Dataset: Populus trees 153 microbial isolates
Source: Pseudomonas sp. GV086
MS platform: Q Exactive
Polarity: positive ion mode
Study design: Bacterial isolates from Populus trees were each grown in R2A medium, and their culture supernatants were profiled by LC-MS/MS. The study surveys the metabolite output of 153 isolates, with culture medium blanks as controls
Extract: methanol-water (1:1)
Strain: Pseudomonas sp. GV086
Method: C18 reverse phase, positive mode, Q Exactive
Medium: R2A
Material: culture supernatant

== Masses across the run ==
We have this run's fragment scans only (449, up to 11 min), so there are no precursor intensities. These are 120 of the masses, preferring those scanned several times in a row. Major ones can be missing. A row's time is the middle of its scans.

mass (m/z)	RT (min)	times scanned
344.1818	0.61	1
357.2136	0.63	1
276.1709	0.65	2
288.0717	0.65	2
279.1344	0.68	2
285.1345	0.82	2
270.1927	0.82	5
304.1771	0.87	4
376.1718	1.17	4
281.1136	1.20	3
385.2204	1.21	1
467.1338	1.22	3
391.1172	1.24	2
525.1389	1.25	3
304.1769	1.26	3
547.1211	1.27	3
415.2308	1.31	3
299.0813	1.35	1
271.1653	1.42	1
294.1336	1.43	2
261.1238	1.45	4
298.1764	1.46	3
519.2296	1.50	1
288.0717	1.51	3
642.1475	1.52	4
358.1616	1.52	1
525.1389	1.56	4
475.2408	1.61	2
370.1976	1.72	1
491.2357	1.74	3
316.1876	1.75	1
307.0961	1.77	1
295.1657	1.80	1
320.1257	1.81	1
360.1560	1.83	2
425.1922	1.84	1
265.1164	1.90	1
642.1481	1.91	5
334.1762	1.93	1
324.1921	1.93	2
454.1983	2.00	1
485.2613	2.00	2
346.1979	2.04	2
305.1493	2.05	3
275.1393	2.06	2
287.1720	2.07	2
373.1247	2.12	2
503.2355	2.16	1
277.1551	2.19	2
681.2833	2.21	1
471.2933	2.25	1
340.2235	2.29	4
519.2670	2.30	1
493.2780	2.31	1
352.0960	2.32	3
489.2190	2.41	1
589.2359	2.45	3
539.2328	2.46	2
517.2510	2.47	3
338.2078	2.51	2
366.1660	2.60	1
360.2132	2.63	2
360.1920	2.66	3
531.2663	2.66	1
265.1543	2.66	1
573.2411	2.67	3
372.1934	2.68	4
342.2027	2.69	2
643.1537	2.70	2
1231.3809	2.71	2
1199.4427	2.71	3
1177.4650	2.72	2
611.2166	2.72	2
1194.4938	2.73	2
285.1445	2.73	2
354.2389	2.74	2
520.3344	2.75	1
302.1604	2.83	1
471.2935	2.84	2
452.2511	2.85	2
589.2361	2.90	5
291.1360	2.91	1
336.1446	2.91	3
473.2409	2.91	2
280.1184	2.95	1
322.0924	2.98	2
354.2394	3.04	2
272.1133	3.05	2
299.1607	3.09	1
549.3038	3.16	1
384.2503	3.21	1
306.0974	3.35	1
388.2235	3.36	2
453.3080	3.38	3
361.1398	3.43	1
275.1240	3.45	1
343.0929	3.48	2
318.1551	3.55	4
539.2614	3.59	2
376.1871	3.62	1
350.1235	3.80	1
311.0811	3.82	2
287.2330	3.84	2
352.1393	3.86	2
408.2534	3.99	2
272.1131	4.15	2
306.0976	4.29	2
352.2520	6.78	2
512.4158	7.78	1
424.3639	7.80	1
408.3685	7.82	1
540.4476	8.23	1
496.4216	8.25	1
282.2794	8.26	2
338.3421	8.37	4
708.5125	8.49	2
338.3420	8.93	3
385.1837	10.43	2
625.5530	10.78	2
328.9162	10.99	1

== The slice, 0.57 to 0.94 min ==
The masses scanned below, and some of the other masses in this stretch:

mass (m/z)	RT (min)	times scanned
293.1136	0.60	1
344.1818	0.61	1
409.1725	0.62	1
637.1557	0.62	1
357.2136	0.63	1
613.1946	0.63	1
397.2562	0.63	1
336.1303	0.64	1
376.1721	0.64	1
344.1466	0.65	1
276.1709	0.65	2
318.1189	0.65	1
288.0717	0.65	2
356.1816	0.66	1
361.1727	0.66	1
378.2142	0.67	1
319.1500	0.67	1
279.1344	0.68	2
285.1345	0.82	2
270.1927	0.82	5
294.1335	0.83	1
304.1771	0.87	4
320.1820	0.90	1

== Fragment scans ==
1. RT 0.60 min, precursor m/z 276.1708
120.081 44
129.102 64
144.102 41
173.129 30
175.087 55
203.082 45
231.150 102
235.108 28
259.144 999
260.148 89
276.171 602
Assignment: C15H22N3O2+; most likely C15H21N3O2 as [M+H]+. No structure assigned.
Peak assignments: 276.171 = precursor | 259.144 = C15H19N2O2+ loss of NH3 | 231.150 = C14H19N2O+ loss of CH3NO | 203.082 = C11H11N2O2+ loss of C4H11N | 175.087 = C10H11N2O+ | 144.102 = C7H14NO2+ | 129.102 = C6H13N2O+ | 120.081 = C8H10N+
Candidates for C15H21N3O2 [M+H]+, with the chance of each: 3-(4-aminobutyl)-6-benzylpiperazine-2,5-dione, NCCCCC1NC(=O)C(Cc2ccccc2)NC1=O: 39% | not listed: 61%

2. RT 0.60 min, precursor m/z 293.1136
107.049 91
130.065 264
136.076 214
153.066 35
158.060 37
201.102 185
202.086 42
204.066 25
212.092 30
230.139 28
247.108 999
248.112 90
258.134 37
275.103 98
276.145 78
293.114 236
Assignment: C14H17N2O5+; most likely C14H16N2O5 as [M+H]+. No structure assigned.
Peak assignments: 293.114 = precursor | 275.103 = C14H15N2O4+ loss of H2O | 247.108 = C13H15N2O3+ loss of CH2O2 | 202.086 = C12H12NO2+ loss of C2H5NO3 | 201.102 = C12H13N2O+ loss of C2H4O4 | 136.076 = C8H10NO+ | 130.065 = C9H8N+ | 107.049 = C7H7O+
Candidates for C14H16N2O5 [M+H]+, with the chance of each: O=C(O)CCC1NC(=O)C(Cc2ccc(O)cc2)NC1=O (in silico): 17% | not listed: 83%

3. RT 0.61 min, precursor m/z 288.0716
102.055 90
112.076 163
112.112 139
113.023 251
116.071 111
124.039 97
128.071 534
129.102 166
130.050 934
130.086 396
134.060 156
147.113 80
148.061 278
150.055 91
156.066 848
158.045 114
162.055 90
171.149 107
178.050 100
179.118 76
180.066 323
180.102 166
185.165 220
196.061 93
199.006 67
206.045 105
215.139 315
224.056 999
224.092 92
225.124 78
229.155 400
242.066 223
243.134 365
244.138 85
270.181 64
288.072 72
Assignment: C11H14NO8+; most likely C11H13NO8 as [M+H]+. No structure assigned. Class: Carboxylic acids and derivatives.
Peak assignments: 288.072 = precursor | 242.066 = C10H12NO6+ loss of CH2O2 | 224.056 = C10H10NO5+ loss of CH2O2 + H2O | 206.045 = C10H8NO4+ | 196.061 = C9H10NO4+ loss of C2H4O4 | 180.066 = C9H10NO3+ | 178.050 = C9H8NO3+ | 162.055 = C9H8NO2+ | 158.045 = C6H8NO4+ | 156.066 = C7H10NO3+ | 150.055 = C8H8NO2+ | 148.061 = C5H10NO4+ | 134.060 = C8H8NO+ | 130.050 = C5H8NO3+ | 128.071 = C6H10NO2+ | 124.039 = C6H6NO2+ | 116.071 = C5H10NO2+ | 113.023 = C5H5O3+ | 112.076 = C6H10NO+ | 102.055 = C4H8NO2+

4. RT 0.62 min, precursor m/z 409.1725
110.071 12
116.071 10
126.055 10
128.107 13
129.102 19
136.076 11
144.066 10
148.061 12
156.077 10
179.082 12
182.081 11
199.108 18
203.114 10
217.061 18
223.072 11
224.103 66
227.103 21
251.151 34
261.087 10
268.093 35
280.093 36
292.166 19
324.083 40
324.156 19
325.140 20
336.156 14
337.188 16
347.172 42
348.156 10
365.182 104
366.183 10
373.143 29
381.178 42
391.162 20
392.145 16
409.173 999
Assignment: Ion formula C18H25N4O7+; adduct and structure open.
Peak assignments: 409.173 = precursor | 392.145 = C18H22N3O7+ loss of NH3 | 391.162 = C18H23N4O6+ loss of H2O | 381.178 = C17H25N4O6+ loss of CO | 365.182 = C17H25N4O5+ loss of CO2 | 348.156 = C17H22N3O5+ loss of CH3NO2 | 347.172 = C17H23N4O4+ loss of CH2O3 | 337.188 = C16H25N4O4+ loss of C2O3 | 336.156 = C16H22N3O5+ loss of C2H3NO2 | 325.140 = C15H21N2O6+ loss of C3H4N2O | 324.156 = C15H22N3O5+ loss of C3H3NO2 | 324.083 = C13H14N3O7+ loss of C5H11N | 292.166 = C15H22N3O3+ | 280.093 = C12H14N3O5+ | 268.093 = C11H14N3O5+ | 261.087 = C13H13N2O4+ | 251.151 = C12H19N4O2+ | 227.103 = C10H15N2O4+ | 224.103 = C10H14N3O3+ | 223.072 = C10H11N2O4+ | 217.061 = C11H9N2O3+ | 203.114 = C7H15N4O3+ | 199.108 = C9H15N2O3+ | 182.081 = C9H12NO3+ | 179.082 = C9H11N2O2+ | 156.077 = C6H10N3O2+ | 148.061 = C5H10NO4+ | 144.066 = C6H10NO3+ | 136.076 = C8H10NO+ | 129.102 = C6H13N2O+ | 128.107 = C7H14NO+ | 126.055 = C6H8NO2+ | 116.071 = C5H10NO2+ | 110.071 = C5H8N3+

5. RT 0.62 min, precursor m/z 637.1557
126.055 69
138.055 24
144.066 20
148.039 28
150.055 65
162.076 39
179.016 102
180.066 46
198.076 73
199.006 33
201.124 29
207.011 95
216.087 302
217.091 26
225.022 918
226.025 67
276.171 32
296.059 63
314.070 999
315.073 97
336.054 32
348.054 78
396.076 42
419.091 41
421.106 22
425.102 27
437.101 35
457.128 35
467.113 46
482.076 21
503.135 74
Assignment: Fragments with one fitting formula: 126.055 C6H8NO2+.

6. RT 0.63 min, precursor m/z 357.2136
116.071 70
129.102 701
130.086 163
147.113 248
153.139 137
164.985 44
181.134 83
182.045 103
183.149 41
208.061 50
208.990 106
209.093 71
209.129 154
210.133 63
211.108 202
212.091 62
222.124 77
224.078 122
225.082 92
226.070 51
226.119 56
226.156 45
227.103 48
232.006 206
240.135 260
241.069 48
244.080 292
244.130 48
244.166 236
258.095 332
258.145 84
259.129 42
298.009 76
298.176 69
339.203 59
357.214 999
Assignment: C16H29N4O5+; most likely C16H28N4O5 as [M+H]+. No structure assigned.
Peak assignments: 357.214 = precursor | 339.203 = C16H27N4O4+ loss of H2O | 298.176 = C14H24N3O4+ loss of C2H5NO | 259.129 = C11H19N2O5+ loss of C5H10N2 | 258.145 = C11H20N3O4+ loss of C5H9NO | 258.095 = C9H14N4O5+• | 244.166 = C11H22N3O3+ | 244.130 = C10H18N3O4+ | 244.080 = C8H12N4O5+• | 240.135 = C11H18N3O3+ | 227.103 = C10H15N2O4+ | 226.156 = C11H20N3O2+ | 226.119 = C10H16N3O3+ | 224.078 = C10H12N2O4+• | 222.124 = C11H16N3O2+ | 212.091 = C10H14NO4+ | 211.108 = C10H15N2O3+ | 209.129 = C11H17N2O2+ | 209.093 = C10H13N2O3+ | 183.149 = C10H19N2O+ | 182.045 = C8H8NO4+ | 181.134 = C10H17N2O+ | 153.139 = C9H17N2+ | 147.113 = C6H15N2O2+ | 130.086 = C6H12NO2+ | 129.102 = C6H13N2O+ | 116.071 = C5H10NO2+

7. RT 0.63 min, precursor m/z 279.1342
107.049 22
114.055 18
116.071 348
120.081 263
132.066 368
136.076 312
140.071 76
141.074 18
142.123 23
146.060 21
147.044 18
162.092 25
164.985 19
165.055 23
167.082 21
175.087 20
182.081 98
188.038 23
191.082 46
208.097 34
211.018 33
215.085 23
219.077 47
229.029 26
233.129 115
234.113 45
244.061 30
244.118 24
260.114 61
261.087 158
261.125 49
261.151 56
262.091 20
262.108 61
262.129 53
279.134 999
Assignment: C14H19N2O4+; most likely C14H18N2O4 as [M+H]+. No structure assigned.
Peak assignments: 279.134 = precursor | 262.108 = C14H16NO4+ loss of NH3 | 234.113 = C13H16NO3+ loss of CH3NO | 233.129 = C13H17N2O2+ loss of CH2O2 | 219.077 = C11H11N2O3+ loss of C3H8O | 208.097 = C11H14NO3+ loss of C3H5NO | 191.082 = C10H11N2O2+ loss of C4H8O2 | 182.081 = C9H12NO3+ loss of C5H7NO | 175.087 = C10H11N2O+ | 167.082 = C8H11N2O2+ | 165.055 = C9H9O3+ | 162.092 = C10H12NO+ | 147.044 = C9H7O2+ | 146.060 = C9H8NO+ | 142.123 = C8H16NO+ | 140.071 = C7H10NO2+ | 136.076 = C8H10NO+ | 132.066 = C5H10NO3+ | 120.081 = C8H10N+ | 116.071 = C5H10NO2+ | 114.055 = C5H8NO2+ | 107.049 = C7H7O+
Candidates for C14H18N2O4 [M+H]+, with the chance of each: tyrosyl-proline, NC(Cc1ccc(O)cc1)C(=O)N1CCCC1C(=O)O: 13% | NC(Cc1ccccc1)C(=O)N1CC(O)CC1C(=O)O: 11% | not listed: 76%

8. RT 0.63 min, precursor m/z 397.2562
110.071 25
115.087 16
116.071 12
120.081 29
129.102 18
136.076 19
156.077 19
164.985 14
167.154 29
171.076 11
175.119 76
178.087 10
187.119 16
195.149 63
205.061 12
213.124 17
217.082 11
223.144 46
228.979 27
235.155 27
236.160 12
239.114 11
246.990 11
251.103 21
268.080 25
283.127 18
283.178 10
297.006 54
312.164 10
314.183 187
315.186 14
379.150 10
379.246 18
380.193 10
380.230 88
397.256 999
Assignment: C18H33N6O4+; most likely C18H32N6O4 as [M+H]+. No structure assigned.
Peak assignments: 397.256 = precursor | 380.230 = C18H30N5O4+ loss of NH3 | 379.246 = C18H31N6O3+ loss of H2O | 314.183 = C13H24N5O4+ loss of C5H9N | 251.103 = C12H15N2O4+ | 239.114 = C10H15N4O3+ | 235.155 = C12H19N4O+ | 223.144 = C12H19N2O2+ | 213.124 = C10H17N2O3+ | 205.061 = C10H9N2O3+ | 195.149 = C11H19N2O+ | 187.119 = C7H15N4O2+ | 178.087 = C10H12NO2+ | 175.119 = C6H15N4O2+ | 171.076 = C7H11N2O3+ | 167.154 = C10H19N2+ | 156.077 = C6H10N3O2+ | 136.076 = C8H10NO+ | 129.102 = C6H13N2O+ | 120.081 = C8H10N+ | 116.071 = C5H10NO2+ | 115.087 = C5H11N2O+ | 110.071 = C5H8N3+

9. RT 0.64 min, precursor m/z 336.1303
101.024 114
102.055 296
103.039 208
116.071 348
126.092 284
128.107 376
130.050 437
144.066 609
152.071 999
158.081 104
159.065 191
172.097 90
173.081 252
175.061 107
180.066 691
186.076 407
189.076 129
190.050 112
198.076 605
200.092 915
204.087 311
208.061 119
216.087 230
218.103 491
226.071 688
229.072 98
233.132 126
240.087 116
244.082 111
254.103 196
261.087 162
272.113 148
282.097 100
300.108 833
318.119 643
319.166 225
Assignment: C13H22NO9+; most likely C13H21NO9 as [M+H]+. No structure assigned.
Peak assignments: 318.119 = C13H20NO8+ loss of H2O | 300.108 = C13H18NO7+ loss of 2 H2O | 282.097 = C13H16NO6+ loss of 3 H2O | 272.113 = C12H18NO6+ loss of CH2O2 + H2O | 254.103 = C12H16NO5+ | 244.082 = C10H14NO6+ loss of C3H8O3 | 240.087 = C11H14NO5+ | 229.072 = C10H13O6+ | 226.071 = C10H12NO5+ | 218.103 = C9H16NO5+ | 216.087 = C9H14NO5+ | 208.061 = C10H10NO4+ | 204.087 = C8H14NO5+ | 200.092 = C9H14NO4+ | 198.076 = C9H12NO4+ | 190.050 = C10H8NO3+ | 189.076 = C8H13O5+ | 186.076 = C8H12NO4+ | 180.066 = C9H10NO3+ | 175.061 = C7H11O5+ | 173.081 = C8H13O4+ | 172.097 = C8H14NO3+ | 159.065 = C7H11O4+ | 158.081 = C7H12NO3+ | 152.071 = C8H10NO2+ | 144.066 = C6H10NO3+ | 130.050 = C5H8NO3+ | 128.107 = C7H14NO+ | 126.092 = C7H12NO+ | 116.071 = C5H10NO2+ | 103.039 = C4H7O3+ | 102.055 = C4H8NO2+ | 101.024 = C4H5O3+

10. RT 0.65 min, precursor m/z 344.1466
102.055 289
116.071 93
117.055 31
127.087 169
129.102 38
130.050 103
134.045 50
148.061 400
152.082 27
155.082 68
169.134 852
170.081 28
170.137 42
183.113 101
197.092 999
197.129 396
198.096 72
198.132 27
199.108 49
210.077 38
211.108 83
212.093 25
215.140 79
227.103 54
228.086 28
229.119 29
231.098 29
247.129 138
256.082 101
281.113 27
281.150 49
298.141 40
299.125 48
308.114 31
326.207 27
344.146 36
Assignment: C14H22N3O7+; most likely C14H21N3O7 as [M+H]+. No structure assigned.
Peak assignments: 344.146 = precursor | 299.125 = C13H19N2O6+ loss of CH3NO | 256.082 = C11H14NO6+ loss of C3H8N2O | 247.129 = C10H19N2O5+ loss of C4H3NO2 | 227.103 = C10H15N2O4+ | 215.140 = C10H19N2O3+ | 211.108 = C10H15N2O3+ | 199.108 = C9H15N2O3+ | 197.129 = C10H17N2O2+ | 197.092 = C9H13N2O3+ | 183.113 = C9H15N2O2+ | 169.134 = C9H17N2O+ | 155.082 = C7H11N2O2+ | 148.061 = C5H10NO4+ | 134.045 = C4H8NO4+ | 130.050 = C5H8NO3+ | 127.087 = C6H11N2O+ | 116.071 = C5H10NO2+ | 102.055 = C4H8NO2+

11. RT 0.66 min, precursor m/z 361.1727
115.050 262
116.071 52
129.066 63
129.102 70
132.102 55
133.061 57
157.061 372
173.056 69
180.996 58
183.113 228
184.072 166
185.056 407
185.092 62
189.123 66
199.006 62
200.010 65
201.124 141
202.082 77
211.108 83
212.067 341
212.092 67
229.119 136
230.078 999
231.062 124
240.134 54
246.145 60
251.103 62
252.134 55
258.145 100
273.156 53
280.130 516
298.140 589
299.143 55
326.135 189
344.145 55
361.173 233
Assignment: Elutes with scan 10, and together they fit one molecule, C14H21N3O7, as [M+H]+ there and [M+NH4]+ here. The ion is then C14H25N4O7+.
Peak assignments: 361.173 = precursor | 344.145 = C14H22N3O7+ loss of NH3 | 326.135 = C14H20N3O6+ loss of H2O + NH3 | 298.140 = C13H20N3O5+ loss of CH5NO2 | 280.130 = C13H18N3O4+ | 273.156 = C11H21N4O4+ loss of C3H4O3 | 258.145 = C11H20N3O4+ | 252.134 = C12H18N3O3+ | 251.103 = C12H15N2O4+ | 246.145 = C10H20N3O4+ | 240.134 = C11H18N3O3+ | 231.062 = C8H11N2O6+ | 230.078 = C8H12N3O5+ | 229.119 = C10H17N2O4+ | 212.092 = C10H14NO4+ | 212.067 = C8H10N3O4+ | 211.108 = C10H15N2O3+ | 202.082 = C7H12N3O4+ | 201.124 = C9H17N2O3+ | 189.123 = C8H17N2O3+ | 185.092 = C8H13N2O3+ | 185.056 = C7H9N2O4+ | 184.072 = C7H10N3O3+ | 183.113 = C9H15N2O2+ | 173.056 = C6H9N2O4+ | 157.061 = C6H9N2O3+ | 133.061 = C4H9N2O3+ | 132.102 = C6H14NO2+ | 129.102 = C6H13N2O+ | 129.066 = C5H9N2O2+ | 116.071 = C5H10NO2+ | 115.050 = C4H7N2O2+

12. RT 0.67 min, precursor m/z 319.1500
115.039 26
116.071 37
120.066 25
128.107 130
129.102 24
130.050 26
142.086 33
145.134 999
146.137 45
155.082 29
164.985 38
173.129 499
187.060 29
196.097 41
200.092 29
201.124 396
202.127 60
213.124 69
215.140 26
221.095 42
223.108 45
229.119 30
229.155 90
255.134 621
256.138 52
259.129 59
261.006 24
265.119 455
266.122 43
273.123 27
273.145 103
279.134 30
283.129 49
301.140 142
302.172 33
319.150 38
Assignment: C13H23N2O7+; most likely C13H22N2O7 as [M+H]+. No structure assigned.
Peak assignments: 319.150 = precursor | 301.140 = C13H21N2O6+ loss of H2O | 283.129 = C13H19N2O5+ loss of 2 H2O | 273.145 = C12H21N2O5+ loss of CH2O2 | 265.119 = C13H17N2O4+ loss of 3 H2O | 259.129 = C11H19N2O5+ loss of C2H4O2 | 255.134 = C12H19N2O4+ loss of CH2O2 + H2O | 229.155 = C11H21N2O3+ loss of C2H2O4 | 223.108 = C11H15N2O3+ | 213.124 = C10H17N2O3+ | 201.124 = C9H17N2O3+ | 196.097 = C10H14NO3+ | 173.129 = C8H17N2O2+ | 145.134 = C7H17N2O+ | 128.107 = C7H14NO+

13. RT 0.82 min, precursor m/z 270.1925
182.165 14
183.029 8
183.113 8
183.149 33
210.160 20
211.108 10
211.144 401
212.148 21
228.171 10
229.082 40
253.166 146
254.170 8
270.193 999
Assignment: C12H24N5O2+; most likely C12H23N5O2 as [M+H]+. No structure assigned. Class: Carboxylic acids and derivatives.
Peak assignments: 270.193 = precursor | 253.166 = C12H21N4O2+ loss of NH3 | 211.144 = C11H19N2O2+ loss of CH5N3 | 210.160 = C11H20N3O+ loss of CH4N2O | 183.149 = C10H19N2O+ loss of C2H5N3O
Candidates for C12H23N5O2 [M+H]+, with the chance of each: cyclo(L-Leu-Arg), CC(C)CC1NC(=O)C(CCCNC(=N)N)NC1=O: 43% | CCC(C)C1NC(=O)C(CCCNC(=N)N)NC1=O (in silico): 4% | not listed: 53%

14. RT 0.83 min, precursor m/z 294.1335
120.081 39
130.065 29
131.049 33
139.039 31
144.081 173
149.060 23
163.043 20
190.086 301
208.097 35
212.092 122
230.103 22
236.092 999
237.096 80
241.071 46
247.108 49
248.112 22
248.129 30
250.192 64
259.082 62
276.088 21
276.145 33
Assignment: C15H20NO5+; most likely C15H19NO5 as [M+H]+. No structure assigned. Class: Carboxylic acids and derivatives.
Peak assignments: 236.092 = C12H14NO4+ loss of C3H6O | 212.092 = C10H14NO4+ loss of C5H6O | 190.086 = C11H12NO2+ | 144.081 = C10H10N+

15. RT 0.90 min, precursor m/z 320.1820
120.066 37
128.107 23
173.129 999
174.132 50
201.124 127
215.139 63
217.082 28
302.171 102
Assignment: C13H26N3O6+; most likely C13H25N3O6 as [M+H]+. No structure assigned.
Peak assignments: 302.171 = C13H24N3O5+ loss of H2O | 215.139 = C10H19N2O3+ | 201.124 = C9H17N2O3+ | 173.129 = C8H17N2O2+
Candidates for C13H25N3O6 [M+H]+, with the chance of each: Ser-Leu-Thr, CC(C)CC(NC(=O)C(N)CO)C(=O)NC(C(=O)O)C(C)O: 6% | Ser-Ile-Thr, CCC(C)C(NC(=O)C(N)CO)C(=O)NC(C(=O)O)C(C)O: 4% | not listed: 90%

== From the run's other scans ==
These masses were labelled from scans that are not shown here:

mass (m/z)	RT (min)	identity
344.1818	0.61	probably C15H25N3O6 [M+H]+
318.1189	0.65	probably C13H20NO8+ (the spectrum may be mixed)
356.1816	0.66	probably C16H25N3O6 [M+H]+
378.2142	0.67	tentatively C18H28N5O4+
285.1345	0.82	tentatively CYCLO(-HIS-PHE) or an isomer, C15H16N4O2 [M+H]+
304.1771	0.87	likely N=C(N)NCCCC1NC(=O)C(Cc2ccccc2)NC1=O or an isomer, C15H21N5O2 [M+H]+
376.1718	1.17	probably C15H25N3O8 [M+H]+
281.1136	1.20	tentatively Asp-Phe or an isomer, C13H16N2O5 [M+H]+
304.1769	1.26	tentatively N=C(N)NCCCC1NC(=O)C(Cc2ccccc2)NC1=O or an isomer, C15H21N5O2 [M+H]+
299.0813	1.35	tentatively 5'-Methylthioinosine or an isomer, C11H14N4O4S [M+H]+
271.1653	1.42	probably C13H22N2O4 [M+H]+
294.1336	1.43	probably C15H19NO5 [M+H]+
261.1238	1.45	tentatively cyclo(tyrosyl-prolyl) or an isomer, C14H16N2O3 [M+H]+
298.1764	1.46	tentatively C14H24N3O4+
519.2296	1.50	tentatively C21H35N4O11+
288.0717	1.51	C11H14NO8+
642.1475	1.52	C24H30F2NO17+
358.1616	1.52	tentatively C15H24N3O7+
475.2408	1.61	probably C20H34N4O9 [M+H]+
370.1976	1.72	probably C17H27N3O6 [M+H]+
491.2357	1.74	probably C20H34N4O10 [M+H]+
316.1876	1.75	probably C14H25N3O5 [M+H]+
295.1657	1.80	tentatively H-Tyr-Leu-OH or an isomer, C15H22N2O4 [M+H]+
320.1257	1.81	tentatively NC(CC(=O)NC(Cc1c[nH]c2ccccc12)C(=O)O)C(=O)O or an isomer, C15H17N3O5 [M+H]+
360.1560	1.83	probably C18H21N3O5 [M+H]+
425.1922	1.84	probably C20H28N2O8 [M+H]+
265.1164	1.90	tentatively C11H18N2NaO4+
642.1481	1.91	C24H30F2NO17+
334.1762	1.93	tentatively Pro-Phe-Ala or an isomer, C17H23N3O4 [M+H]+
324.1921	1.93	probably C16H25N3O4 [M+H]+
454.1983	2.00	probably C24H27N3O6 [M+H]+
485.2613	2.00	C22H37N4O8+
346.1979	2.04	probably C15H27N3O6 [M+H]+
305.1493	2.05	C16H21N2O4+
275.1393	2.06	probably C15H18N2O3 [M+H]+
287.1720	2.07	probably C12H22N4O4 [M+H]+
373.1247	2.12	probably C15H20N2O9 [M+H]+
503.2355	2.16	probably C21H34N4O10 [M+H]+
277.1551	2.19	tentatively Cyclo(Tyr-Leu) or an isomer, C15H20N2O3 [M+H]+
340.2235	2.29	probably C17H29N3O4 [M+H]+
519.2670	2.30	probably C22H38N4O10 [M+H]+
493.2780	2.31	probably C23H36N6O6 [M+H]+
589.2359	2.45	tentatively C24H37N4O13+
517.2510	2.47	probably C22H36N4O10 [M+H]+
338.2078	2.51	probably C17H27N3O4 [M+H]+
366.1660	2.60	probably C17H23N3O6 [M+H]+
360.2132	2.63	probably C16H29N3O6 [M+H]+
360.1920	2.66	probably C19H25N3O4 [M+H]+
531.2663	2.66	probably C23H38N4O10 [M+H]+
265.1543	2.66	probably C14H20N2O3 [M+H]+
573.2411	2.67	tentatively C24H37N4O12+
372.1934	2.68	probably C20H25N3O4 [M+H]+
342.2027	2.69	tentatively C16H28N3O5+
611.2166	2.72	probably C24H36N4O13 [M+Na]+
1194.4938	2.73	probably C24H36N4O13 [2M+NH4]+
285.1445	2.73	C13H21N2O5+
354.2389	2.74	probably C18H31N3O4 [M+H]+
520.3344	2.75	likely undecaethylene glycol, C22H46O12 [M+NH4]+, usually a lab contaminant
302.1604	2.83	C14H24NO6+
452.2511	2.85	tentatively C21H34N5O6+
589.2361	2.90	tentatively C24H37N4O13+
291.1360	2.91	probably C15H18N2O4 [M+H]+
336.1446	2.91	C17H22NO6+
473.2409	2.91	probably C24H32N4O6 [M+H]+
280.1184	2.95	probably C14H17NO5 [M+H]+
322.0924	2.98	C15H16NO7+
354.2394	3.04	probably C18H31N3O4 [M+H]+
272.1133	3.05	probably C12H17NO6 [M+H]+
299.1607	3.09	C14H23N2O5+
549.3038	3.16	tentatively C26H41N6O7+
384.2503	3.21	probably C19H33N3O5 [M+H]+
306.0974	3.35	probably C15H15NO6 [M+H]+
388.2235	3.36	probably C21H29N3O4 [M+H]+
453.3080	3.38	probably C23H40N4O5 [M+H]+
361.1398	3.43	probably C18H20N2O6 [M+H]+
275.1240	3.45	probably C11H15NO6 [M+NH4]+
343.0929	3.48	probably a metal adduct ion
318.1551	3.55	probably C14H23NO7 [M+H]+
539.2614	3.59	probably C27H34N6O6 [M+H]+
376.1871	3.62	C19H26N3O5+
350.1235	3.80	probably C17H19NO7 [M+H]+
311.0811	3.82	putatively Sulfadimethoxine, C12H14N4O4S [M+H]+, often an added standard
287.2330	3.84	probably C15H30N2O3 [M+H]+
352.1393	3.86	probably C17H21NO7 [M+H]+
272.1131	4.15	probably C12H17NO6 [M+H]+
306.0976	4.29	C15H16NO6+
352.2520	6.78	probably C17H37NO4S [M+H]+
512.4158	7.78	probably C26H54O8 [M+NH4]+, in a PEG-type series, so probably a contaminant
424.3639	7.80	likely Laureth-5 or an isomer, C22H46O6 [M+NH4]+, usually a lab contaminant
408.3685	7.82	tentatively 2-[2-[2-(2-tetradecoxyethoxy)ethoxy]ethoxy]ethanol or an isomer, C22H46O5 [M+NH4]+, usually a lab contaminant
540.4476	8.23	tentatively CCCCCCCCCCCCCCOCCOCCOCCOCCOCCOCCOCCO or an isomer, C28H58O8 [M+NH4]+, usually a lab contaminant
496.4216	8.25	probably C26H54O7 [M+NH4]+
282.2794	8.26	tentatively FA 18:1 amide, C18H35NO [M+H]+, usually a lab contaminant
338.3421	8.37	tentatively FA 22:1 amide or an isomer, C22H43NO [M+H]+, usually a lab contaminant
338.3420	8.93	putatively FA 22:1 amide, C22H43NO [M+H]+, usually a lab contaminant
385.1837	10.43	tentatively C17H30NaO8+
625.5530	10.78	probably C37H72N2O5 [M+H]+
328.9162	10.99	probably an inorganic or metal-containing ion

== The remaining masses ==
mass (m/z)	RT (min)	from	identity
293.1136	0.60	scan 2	probably C14H16N2O5 [M+H]+
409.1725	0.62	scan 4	C18H25N4O7+
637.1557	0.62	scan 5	unknown
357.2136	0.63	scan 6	probably C16H28N4O5 [M+H]+
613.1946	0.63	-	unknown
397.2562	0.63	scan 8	probably C18H32N6O4 [M+H]+
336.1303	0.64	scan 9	probably C13H21NO9 [M+H]+
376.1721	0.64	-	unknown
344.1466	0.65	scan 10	probably C14H21N3O7 [M+H]+
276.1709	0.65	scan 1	probably C15H21N3O2 [M+H]+
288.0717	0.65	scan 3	probably C11H13NO8 [M+H]+
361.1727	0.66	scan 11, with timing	probably [M+NH4]+ of the molecule that gives 344.1466 (C14H21N3O7)
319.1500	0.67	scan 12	probably C13H22N2O7 [M+H]+
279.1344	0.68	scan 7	probably C14H18N2O4 [M+H]+
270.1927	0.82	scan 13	probably C12H23N5O2 [M+H]+
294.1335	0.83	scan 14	probably C15H19NO5 [M+H]+
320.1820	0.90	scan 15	probably C13H25N3O6 [M+H]+
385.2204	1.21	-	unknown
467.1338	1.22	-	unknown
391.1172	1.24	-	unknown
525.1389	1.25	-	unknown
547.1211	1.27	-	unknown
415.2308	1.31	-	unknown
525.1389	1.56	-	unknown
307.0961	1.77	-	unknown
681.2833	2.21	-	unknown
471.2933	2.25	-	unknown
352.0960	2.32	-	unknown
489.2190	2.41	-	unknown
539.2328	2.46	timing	probably [M+Na]+ of the molecule that gives 517.2510 (C22H36N4O10)
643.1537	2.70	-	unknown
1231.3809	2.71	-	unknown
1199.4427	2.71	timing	probably [2M+Na]+ of the molecule that gives 611.2166 (C24H36N4O13)
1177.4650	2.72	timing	probably [2M+H]+ of the molecule that gives 611.2166 (C24H36N4O13)
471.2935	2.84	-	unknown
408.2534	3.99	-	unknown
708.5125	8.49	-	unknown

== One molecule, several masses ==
- At 0.65 min, 2 masses probably come from one molecule, C14H21N3O7: 344.1466 [M+H]+ and 361.1727 [M+NH4]+.
- At 2.47 min, 2 masses probably come from one molecule, C22H36N4O10: 517.2510 [M+H]+ and 539.2328 [M+Na]+.
- At 2.72 min, 3 masses probably come from one molecule, C24H36N4O13: 611.2166 [M+Na]+, 1177.4650 [2M+H]+ and 1199.4427 [2M+Na]+.